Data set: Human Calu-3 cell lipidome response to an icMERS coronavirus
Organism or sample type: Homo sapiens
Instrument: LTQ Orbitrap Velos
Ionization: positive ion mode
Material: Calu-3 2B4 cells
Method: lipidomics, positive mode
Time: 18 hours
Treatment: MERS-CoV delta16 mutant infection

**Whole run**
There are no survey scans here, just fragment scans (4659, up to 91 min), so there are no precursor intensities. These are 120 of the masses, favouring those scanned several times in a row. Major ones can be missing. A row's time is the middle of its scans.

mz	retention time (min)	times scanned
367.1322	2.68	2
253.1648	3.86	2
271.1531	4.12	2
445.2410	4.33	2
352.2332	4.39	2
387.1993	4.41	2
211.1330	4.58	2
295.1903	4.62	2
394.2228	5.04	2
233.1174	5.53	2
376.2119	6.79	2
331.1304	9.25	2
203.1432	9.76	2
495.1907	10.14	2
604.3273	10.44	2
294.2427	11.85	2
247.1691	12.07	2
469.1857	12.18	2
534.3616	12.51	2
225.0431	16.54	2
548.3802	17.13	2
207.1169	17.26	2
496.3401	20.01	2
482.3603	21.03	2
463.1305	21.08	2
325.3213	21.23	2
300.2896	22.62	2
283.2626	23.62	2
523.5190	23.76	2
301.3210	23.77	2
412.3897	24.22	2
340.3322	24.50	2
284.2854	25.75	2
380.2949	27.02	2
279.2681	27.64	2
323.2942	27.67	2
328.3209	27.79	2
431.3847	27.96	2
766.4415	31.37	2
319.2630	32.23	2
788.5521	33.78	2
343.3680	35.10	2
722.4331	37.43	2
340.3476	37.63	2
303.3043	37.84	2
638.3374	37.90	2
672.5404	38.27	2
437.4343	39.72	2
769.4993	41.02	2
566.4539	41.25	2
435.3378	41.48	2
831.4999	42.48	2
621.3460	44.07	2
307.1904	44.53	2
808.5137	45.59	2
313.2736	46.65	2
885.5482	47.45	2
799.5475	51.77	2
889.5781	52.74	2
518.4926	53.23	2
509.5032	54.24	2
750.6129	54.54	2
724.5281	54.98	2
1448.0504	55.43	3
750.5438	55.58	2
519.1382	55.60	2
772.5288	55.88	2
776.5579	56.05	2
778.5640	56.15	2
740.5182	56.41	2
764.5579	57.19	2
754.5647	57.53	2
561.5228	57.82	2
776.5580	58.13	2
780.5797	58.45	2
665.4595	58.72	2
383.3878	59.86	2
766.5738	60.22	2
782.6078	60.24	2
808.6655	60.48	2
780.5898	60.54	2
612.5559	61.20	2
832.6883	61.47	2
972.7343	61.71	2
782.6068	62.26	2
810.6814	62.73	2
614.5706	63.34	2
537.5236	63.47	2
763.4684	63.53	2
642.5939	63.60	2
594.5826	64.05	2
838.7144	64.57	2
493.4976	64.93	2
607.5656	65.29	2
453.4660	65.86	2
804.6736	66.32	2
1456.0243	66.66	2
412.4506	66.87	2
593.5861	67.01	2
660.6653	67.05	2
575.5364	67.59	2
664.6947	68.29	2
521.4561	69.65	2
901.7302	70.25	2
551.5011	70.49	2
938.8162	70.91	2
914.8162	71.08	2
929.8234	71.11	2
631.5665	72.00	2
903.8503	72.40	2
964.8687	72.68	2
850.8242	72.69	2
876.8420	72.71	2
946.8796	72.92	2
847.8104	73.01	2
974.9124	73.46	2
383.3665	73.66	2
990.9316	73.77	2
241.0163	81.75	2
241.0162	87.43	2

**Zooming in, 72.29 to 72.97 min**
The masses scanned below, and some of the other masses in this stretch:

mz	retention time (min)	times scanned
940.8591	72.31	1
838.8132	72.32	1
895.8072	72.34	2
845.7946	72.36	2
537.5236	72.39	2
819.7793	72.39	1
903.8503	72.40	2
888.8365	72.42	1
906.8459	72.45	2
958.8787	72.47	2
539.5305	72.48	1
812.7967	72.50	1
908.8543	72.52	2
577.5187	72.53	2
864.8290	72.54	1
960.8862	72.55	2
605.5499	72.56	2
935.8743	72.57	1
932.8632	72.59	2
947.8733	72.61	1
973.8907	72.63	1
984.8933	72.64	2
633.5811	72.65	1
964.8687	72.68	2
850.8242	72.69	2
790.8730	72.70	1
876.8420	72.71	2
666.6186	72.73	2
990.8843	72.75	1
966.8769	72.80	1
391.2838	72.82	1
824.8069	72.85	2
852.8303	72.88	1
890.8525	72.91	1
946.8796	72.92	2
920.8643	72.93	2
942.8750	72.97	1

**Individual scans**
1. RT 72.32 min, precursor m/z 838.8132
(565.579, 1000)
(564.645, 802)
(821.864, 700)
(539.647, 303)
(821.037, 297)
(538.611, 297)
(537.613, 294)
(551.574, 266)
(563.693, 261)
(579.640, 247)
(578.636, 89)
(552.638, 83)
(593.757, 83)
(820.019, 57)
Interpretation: Tentative composition C53H106NO5+. The selected precursor is its M+2 isotope peak.

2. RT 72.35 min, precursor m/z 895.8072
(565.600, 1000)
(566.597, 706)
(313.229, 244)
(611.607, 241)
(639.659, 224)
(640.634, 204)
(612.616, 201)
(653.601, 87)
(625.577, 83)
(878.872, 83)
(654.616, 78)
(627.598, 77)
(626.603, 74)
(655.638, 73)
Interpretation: The ion is C59H107O5+. This scan alone may not settle the call.

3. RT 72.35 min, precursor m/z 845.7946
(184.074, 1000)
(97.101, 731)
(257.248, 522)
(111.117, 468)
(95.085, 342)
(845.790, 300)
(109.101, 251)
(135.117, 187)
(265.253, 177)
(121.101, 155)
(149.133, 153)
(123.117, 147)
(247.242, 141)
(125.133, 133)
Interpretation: Low-mass fragments fit 149.133 C11H17+, 135.117 C10H15+, 125.133 C9H17+, 123.117 C9H15+, 121.101 C9H13+, 111.117 C8H15+, 109.101 C8H13+, 97.101 C7H13+, 95.085 C7H11+.

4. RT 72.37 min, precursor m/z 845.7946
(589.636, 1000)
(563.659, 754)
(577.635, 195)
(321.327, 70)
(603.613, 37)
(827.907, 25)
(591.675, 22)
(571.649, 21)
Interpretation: Tentative composition C55H105O5+. This scan alone may not settle the call. Some main peaks are unassigned, so the spectrum may be mixed.

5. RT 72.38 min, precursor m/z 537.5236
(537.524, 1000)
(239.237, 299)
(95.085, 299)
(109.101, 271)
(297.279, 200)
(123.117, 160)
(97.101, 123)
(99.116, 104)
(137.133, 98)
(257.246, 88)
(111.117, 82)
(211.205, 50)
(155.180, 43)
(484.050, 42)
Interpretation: Candidate ion formulas, none certain: C35H69O3+, score 0.75. The first would be C35H68O3 as [M+H]+. If C35H69O3+: assigned ions: 297.279 C19H37O2+, 239.237 C16H31O+, 211.205 C14H27O+, 155.180 C11H23+, 137.133 C10H17+, 123.117 C9H15+, 111.117 C8H15+, 109.101 C8H13+, 99.116 C7H15+, 97.101 C7H13+, 95.085 C7H11+.

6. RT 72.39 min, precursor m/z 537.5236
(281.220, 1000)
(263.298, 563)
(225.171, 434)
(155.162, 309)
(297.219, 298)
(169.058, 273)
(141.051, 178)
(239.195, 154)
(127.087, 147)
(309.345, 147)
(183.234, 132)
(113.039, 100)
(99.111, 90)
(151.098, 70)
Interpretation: Low-mass fragments fit 151.098 C7H11N4+, 127.087 C6H11N2O+, 113.039 C9H5+.

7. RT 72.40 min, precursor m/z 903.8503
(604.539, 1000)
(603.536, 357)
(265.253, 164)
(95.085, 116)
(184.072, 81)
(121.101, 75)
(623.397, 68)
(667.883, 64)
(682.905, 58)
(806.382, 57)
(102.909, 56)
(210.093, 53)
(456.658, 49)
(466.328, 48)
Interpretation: Tentative composition C57H111N2O5+. This ion alone may not settle the call.

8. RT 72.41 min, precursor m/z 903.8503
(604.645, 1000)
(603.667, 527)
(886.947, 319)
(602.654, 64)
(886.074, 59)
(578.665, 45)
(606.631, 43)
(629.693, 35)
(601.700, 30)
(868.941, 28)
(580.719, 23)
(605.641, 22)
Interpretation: Tentative composition C57H111N2O5+. This ion alone may not settle the call.

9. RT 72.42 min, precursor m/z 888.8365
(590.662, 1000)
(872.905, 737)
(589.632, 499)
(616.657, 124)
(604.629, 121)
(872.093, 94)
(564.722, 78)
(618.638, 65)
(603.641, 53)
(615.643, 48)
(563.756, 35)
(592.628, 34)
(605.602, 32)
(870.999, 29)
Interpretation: Tentative composition C57H110NO5+.

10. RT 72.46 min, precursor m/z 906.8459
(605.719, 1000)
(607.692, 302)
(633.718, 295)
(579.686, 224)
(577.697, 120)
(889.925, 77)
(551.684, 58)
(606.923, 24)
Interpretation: Tentative composition C57H112NO6+.

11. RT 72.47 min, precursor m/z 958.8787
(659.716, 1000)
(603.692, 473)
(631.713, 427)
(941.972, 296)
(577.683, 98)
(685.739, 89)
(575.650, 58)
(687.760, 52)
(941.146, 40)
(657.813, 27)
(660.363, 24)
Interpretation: Tentative composition C61H116NO6+. This scan alone may not settle the call.

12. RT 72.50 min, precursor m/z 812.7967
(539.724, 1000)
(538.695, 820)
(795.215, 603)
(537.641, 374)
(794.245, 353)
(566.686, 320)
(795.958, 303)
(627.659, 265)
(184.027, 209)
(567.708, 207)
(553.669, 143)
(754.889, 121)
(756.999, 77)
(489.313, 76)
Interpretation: Tentative composition C51H104NO5+. The selected precursor is its M+2 isotope peak.

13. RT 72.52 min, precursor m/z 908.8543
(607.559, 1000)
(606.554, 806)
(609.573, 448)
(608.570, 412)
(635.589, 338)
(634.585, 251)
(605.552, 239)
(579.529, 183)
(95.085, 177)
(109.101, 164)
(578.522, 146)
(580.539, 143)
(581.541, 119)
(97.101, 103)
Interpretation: The ion is C57H112NO6+. The selected precursor is its M+2 isotope peak.

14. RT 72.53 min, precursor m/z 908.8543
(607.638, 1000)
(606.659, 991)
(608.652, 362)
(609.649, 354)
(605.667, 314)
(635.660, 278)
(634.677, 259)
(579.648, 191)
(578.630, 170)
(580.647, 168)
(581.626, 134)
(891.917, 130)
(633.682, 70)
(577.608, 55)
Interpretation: Tentative composition C57H112NO6+. The selected precursor is its M+2 isotope peak.

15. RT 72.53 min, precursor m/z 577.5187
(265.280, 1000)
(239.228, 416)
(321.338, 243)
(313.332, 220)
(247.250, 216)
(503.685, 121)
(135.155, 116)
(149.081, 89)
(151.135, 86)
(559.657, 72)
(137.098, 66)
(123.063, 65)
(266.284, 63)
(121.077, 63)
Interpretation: The ion is C37H69O4+. This scan alone may not settle the call.

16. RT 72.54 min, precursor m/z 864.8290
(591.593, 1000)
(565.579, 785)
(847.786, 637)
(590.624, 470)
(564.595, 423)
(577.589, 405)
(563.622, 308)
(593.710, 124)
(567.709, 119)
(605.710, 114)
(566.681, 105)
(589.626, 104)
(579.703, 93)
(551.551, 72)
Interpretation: Tentative composition C55H108NO5+. The selected precursor is its M+2 isotope peak.

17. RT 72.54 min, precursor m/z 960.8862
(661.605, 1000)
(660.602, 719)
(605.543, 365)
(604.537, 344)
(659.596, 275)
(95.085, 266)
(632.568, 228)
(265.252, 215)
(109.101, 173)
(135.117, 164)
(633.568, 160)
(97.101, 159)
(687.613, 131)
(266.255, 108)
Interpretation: The ion is C61H116NO6+. The selected precursor is its M+2 isotope peak.

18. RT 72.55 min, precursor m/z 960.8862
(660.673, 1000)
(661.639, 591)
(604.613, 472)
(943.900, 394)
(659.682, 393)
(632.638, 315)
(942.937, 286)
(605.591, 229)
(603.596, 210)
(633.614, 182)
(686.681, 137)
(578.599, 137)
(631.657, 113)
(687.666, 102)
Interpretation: The ion is C61H116NO6+. The selected precursor is its M+2 isotope peak.

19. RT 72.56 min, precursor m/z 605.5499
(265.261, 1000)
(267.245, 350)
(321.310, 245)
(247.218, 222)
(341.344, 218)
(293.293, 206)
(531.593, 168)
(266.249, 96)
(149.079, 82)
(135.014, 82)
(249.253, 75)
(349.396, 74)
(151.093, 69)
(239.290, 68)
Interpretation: The ion is C39H73O4+. This scan alone may not settle the call.

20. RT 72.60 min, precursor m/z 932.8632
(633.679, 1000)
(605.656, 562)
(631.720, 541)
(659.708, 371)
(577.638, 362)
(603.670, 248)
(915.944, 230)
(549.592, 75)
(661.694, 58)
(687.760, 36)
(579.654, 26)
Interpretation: Tentative composition C59H114NO6+.

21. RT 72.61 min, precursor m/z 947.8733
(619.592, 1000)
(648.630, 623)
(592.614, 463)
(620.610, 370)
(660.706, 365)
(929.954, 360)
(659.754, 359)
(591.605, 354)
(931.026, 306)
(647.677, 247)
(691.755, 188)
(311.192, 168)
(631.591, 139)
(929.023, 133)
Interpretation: Tentative composition C59H115N2O6+. This ion alone may not settle the call. Confidence 0.56.
Peaks: 648.630: C42H82NO3+; 631.591: C41H77NO3+•

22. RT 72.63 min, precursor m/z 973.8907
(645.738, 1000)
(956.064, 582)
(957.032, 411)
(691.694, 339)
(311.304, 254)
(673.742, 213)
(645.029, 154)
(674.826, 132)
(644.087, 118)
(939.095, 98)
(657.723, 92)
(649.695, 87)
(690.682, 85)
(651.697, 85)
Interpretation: Tentative composition C61H117N2O6+. This ion alone may not settle the call.

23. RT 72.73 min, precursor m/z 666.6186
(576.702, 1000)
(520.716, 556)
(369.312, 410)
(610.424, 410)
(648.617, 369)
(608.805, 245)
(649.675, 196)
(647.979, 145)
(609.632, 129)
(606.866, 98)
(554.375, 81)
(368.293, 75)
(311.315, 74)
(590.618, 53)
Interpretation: Likely inorganic or metal-containing ion. Confidence 0.65.

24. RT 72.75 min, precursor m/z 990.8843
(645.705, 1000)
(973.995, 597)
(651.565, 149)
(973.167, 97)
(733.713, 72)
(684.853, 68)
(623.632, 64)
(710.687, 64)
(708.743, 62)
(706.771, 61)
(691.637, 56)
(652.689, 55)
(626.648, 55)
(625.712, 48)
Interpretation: Tentative composition C65H116NO5+. This scan alone may not settle the call.

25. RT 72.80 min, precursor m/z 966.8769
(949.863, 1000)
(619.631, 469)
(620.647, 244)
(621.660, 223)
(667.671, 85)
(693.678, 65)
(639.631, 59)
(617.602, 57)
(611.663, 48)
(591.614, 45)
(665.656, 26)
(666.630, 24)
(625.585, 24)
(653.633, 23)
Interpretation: Tentative composition C63H114NO5+. The selected precursor is its M+2 isotope peak.

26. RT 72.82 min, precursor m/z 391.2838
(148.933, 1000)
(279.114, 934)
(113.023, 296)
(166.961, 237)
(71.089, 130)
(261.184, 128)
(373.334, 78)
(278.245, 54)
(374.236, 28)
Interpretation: Tentative composition C24H39O4+. This scan alone may not settle the call. Some main peaks are unassigned, so the spectrum may be mixed.

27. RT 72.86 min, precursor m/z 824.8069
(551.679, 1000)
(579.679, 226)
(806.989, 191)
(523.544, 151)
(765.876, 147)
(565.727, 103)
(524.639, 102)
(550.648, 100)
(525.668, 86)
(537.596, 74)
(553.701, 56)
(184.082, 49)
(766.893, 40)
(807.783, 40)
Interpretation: Tentative composition C52H106NO5+.

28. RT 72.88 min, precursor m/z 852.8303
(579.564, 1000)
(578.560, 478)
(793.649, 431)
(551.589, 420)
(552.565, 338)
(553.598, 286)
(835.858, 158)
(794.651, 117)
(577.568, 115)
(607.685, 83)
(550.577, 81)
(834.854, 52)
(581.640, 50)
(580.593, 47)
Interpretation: Tentative composition C54H108NO5+. The selected precursor is its M+2 isotope peak.

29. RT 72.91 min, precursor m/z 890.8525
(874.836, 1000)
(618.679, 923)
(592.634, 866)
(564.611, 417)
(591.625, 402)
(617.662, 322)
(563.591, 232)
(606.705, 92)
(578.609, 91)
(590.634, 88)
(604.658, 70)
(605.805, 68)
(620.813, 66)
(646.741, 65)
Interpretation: Tentative composition C57H112NO5+.

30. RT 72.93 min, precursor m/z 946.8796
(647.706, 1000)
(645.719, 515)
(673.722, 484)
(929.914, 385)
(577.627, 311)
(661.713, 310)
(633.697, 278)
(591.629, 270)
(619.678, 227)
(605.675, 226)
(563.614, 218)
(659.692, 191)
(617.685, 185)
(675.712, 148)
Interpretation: The ion is C60H116NO6+. Confidence 0.95. Likely class: Glycerolipids.
Peaks: 673.722: C47H93O+; 647.706: C45H91O+; 619.678: C43H87O+; 577.627: C40H81O+; 563.614: C39H79O+

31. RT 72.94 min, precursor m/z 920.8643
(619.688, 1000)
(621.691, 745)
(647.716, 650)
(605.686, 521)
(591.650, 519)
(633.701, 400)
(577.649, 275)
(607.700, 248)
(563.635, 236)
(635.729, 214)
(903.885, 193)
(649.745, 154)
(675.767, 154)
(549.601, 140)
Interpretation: Tentative composition C58H114NO6+.

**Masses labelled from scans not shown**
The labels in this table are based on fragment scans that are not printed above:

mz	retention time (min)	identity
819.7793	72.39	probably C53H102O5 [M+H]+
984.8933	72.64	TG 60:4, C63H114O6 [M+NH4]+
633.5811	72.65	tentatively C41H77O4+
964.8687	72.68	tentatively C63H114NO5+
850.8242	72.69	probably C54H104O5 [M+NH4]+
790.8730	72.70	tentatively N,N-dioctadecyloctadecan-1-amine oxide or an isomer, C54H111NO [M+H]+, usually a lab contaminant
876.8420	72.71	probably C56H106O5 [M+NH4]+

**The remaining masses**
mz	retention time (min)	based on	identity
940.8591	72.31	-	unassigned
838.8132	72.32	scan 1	perhaps an isotope peak of C53H106NO5+
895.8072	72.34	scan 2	probably C59H107O5+
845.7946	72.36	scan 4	tentatively C55H105O5+ (the spectrum may be mixed)
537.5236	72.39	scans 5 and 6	unassigned
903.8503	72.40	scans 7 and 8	tentatively C57H111N2O5+
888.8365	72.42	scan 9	tentatively C57H110NO5+
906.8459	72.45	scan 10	tentatively C57H112NO6+
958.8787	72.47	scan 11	tentatively C61H116NO6+
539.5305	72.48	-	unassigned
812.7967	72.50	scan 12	perhaps an isotope peak of C51H104NO5+
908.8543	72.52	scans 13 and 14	perhaps an isotope peak of C57H112NO6+
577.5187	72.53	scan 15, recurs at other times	probably C37H69O4+ (perhaps background, or a peak's tail)
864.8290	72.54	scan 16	perhaps an isotope peak of C55H108NO5+
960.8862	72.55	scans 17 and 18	perhaps an isotope peak of C61H116NO6+
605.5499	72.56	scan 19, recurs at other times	probably C39H73O4+ (perhaps background, or a peak's tail)
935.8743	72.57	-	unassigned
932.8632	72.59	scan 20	tentatively C59H114NO6+
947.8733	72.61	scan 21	tentatively C59H115N2O6+
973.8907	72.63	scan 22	tentatively C61H117N2O6+
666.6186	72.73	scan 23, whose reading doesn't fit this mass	unassigned
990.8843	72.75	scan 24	tentatively C65H116NO5+
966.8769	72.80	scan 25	perhaps an isotope peak of C63H114NO5+
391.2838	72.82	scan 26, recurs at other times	tentatively C24H39O4+ (the spectrum may be mixed) (perhaps background, or a peak's tail)
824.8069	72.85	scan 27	tentatively C52H106NO5+
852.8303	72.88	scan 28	perhaps an isotope peak of C54H108NO5+
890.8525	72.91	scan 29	tentatively C57H112NO5+
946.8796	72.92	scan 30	C60H116NO6+
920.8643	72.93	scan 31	tentatively C58H114NO6+
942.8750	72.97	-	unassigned